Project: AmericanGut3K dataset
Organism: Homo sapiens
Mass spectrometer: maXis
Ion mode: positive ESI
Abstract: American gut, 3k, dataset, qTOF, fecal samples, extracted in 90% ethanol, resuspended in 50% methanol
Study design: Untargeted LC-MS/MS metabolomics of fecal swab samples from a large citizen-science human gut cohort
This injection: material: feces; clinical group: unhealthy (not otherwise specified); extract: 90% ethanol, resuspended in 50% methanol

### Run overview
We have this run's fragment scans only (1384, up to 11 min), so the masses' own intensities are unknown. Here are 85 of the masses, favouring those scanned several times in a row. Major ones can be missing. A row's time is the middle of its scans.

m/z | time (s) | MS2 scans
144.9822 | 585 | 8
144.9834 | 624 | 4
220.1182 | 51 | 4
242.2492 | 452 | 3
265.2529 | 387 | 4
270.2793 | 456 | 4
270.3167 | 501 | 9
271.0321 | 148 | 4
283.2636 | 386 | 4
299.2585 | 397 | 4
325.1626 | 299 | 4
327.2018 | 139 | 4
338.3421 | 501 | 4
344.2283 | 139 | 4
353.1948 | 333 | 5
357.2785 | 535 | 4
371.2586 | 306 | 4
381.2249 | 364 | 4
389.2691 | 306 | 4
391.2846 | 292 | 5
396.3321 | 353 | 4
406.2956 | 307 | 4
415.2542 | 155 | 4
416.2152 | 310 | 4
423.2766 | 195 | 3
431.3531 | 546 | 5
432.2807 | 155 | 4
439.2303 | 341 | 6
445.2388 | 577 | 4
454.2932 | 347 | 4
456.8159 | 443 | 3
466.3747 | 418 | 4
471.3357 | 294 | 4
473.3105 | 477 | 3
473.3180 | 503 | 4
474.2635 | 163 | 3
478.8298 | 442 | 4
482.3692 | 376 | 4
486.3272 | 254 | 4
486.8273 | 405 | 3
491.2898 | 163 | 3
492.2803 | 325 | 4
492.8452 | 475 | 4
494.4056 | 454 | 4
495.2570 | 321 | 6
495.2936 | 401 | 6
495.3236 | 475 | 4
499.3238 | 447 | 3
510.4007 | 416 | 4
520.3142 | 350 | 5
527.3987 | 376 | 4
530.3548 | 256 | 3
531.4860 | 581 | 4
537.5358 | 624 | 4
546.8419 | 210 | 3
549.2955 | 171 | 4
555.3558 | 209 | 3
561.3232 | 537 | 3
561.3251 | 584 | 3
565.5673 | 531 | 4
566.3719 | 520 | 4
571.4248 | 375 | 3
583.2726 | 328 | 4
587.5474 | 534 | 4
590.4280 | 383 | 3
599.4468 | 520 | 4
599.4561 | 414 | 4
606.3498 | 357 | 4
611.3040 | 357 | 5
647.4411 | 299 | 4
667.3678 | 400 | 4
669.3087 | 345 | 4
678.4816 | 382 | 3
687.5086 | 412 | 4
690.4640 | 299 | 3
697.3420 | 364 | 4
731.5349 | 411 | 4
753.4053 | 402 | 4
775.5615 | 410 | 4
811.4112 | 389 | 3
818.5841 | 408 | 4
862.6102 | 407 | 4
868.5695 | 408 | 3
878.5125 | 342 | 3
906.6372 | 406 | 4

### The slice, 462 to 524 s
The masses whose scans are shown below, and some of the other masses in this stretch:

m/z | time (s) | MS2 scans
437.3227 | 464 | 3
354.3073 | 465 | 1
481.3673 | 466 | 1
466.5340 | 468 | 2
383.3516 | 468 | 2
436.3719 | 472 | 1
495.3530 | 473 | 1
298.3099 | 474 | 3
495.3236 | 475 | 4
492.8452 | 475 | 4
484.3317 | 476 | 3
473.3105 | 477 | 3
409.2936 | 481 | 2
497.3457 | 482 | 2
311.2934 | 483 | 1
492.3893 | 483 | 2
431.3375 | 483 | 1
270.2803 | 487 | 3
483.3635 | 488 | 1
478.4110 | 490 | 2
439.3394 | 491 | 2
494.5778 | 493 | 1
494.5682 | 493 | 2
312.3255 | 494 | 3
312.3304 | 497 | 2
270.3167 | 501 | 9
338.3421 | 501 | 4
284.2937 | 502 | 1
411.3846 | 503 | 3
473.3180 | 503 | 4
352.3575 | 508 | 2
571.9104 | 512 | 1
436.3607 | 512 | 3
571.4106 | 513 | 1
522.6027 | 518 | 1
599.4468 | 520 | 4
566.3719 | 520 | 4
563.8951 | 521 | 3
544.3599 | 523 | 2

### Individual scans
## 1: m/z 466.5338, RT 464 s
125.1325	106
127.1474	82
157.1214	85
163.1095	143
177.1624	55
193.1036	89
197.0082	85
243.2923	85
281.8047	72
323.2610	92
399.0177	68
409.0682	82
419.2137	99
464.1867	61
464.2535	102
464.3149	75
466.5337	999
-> Tentative composition C32H68N+. A better scan would help confirm this.

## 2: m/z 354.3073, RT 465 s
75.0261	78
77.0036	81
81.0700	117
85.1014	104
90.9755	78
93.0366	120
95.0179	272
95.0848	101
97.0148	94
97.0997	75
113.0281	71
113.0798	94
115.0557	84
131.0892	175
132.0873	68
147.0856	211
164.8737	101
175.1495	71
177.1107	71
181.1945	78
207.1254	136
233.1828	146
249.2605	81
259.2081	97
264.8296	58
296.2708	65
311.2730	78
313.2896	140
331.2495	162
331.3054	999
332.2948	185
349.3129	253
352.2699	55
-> Low-mass fragments fit 95.0848 C7H11+, 85.1014 C6H13+, 81.0700 C6H9+. Formula: undetermined. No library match.

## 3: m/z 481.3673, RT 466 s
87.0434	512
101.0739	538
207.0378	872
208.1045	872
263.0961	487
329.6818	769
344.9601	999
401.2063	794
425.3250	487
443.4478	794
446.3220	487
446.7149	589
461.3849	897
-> Tentative composition C30H50NaO3+. Another ion of the same compound would help confirm this.

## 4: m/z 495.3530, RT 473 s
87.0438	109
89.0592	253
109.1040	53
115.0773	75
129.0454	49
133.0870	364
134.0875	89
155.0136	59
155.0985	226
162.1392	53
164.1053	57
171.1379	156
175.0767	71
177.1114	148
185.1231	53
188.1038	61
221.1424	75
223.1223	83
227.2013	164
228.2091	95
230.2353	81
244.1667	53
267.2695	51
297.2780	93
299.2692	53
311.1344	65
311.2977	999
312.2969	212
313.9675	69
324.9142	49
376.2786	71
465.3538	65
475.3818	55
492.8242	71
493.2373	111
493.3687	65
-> Tentative composition C24H52N2O6P+. A better scan would help confirm this.

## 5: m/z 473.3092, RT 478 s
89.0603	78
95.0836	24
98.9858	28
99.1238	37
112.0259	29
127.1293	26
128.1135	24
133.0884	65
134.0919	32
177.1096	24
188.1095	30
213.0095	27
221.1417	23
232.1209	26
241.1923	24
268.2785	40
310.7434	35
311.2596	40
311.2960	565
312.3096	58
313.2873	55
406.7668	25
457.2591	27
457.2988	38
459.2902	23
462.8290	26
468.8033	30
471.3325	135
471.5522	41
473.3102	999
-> Tentative composition C25H45O8+. A better scan would help confirm this.

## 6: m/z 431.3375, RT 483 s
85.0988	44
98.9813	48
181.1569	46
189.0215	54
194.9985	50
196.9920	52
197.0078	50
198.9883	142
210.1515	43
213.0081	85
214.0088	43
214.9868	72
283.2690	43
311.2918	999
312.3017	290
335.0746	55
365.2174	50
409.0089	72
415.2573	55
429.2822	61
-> Composition C24H47O6+; not identified further. A better scan would help confirm this. Confidence 0.94.
Peak assignments:
m/z 311.2918 C20H39O2+ loss of C4H8O4

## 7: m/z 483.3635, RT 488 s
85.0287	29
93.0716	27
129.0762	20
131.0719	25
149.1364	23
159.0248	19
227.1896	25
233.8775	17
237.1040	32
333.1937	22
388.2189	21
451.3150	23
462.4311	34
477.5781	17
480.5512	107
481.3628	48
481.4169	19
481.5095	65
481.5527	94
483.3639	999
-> Tentative composition C26H52NaO6+. A better scan would help confirm this.

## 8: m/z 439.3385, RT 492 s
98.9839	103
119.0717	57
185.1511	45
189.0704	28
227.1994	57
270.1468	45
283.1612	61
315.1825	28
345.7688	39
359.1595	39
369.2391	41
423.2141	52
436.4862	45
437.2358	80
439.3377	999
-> Composition C24H48NaO5+; not identified further. Another ion of the same compound would help confirm this.

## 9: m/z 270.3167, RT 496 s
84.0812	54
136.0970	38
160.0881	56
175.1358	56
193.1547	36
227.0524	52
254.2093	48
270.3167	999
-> Tentative composition C18H40N+. A better scan would help confirm this.

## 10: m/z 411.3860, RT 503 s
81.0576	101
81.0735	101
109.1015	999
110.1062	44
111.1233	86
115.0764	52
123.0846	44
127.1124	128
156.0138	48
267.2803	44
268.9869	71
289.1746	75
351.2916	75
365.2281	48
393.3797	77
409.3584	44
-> C26H51O3+; most likely C26H50O3 as [M+H]+. No structure assigned. A better scan would help confirm this. Confidence 0.71.
Candidates for C26H50O3 [M+H]+, with the chance of each:
0.12 4-(oxolan-2-yl)butan-2-yl octadecanoate, CCCCCCCCCCCCCCCCCC(=O)OC(C)CCC1CCCO1
0.88 something else
Peak assignments:
m/z 127.1124 C8H15O+
m/z 109.1015 C8H13+

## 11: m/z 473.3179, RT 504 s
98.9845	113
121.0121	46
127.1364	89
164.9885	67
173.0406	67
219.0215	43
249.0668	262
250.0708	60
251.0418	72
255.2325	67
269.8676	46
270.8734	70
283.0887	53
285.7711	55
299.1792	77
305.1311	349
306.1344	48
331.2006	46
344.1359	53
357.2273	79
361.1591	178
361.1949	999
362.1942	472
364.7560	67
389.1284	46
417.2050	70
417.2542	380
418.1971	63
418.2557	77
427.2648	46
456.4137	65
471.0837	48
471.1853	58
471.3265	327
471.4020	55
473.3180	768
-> Composition C29H46O3P+; not identified further. A better scan would help confirm this.

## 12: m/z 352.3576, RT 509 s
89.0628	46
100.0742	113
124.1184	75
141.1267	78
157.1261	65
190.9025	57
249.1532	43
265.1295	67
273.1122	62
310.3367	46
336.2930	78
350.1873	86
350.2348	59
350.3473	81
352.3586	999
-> Tentative composition C23H46NO+. A better scan would help confirm this.

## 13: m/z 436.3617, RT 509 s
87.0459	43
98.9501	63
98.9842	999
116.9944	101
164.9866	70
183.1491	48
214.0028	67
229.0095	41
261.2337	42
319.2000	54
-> Tentative composition C24H52O4P+. The selected precursor is its M+1 isotope peak. Confidence 0.69.

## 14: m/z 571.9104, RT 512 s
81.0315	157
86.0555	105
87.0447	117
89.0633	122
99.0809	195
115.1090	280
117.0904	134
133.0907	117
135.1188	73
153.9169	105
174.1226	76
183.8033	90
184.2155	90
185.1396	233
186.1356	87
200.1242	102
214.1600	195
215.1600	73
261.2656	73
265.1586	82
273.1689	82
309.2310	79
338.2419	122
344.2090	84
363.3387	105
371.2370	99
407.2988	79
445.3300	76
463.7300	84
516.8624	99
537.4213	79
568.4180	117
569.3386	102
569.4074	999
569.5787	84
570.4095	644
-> Low-mass fragments fit 174.1226 C7H16N3O2+, 99.0809 C6H11O+, 87.0447 C4H7O2+. Formula: undetermined. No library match.

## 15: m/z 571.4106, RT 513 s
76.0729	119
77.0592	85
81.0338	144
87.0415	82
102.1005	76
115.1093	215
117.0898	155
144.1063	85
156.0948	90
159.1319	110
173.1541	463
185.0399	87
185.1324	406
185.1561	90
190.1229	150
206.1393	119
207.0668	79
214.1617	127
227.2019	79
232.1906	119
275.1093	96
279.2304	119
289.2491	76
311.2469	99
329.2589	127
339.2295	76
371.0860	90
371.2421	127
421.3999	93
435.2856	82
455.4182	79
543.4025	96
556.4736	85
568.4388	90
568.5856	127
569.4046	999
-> Low-mass fragments fit 173.1541 C10H21O2+, 81.0338 C5H5O+, 77.0592 C3H9O2+. Formula: undetermined. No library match.

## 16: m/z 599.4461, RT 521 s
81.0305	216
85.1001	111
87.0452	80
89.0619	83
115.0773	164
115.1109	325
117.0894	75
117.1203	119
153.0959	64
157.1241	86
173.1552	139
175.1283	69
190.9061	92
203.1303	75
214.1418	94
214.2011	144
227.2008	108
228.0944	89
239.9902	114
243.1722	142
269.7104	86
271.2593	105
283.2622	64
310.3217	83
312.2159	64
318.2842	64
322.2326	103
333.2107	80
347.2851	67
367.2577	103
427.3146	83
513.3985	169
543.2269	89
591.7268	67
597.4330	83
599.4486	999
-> Tentative composition C32H64NaO8+. A better scan would help confirm this.

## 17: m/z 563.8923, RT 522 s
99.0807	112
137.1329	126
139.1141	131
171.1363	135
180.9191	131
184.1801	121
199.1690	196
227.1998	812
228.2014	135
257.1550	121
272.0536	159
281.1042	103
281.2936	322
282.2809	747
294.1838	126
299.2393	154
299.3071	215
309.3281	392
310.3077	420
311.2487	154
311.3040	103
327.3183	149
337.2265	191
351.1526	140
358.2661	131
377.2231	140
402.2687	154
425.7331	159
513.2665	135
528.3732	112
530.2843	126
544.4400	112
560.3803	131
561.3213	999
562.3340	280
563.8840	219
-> Low-mass fragments fit 137.1329 C10H17+, 99.0807 C6H11O+. Formula: undetermined. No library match.

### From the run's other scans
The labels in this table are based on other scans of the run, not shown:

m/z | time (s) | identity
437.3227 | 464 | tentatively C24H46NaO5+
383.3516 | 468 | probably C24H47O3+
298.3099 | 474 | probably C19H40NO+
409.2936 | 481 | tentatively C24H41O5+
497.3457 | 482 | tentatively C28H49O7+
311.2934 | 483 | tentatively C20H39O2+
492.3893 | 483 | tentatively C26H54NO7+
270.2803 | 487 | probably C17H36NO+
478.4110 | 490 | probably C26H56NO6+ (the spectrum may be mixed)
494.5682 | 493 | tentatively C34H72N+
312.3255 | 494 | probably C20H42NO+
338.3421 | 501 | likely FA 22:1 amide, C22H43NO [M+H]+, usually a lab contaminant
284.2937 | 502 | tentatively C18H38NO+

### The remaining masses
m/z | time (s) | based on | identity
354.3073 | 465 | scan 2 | unlabelled
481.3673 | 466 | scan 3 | tentatively C30H50NaO3+
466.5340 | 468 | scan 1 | tentatively C32H68N+
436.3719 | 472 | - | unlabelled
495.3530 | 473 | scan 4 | tentatively C24H52N2O6P+
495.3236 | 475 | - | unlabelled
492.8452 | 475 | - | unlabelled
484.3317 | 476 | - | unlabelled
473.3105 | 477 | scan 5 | tentatively C25H45O8+
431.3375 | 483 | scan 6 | probably C24H47O6+
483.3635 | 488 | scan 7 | tentatively C26H52NaO6+
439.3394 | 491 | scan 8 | probably C24H48NaO5+
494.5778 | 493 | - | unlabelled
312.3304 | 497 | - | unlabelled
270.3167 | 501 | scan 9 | tentatively C18H40N+
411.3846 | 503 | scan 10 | probably C26H50O3 [M+H]+
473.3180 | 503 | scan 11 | probably C29H46O3P+
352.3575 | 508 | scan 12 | tentatively C23H46NO+
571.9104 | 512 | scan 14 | unlabelled
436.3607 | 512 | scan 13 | perhaps an isotope peak of C24H52O4P+
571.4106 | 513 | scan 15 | unlabelled
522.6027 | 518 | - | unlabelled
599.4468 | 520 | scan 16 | tentatively C32H64NaO8+
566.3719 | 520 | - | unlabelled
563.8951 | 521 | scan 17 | unlabelled
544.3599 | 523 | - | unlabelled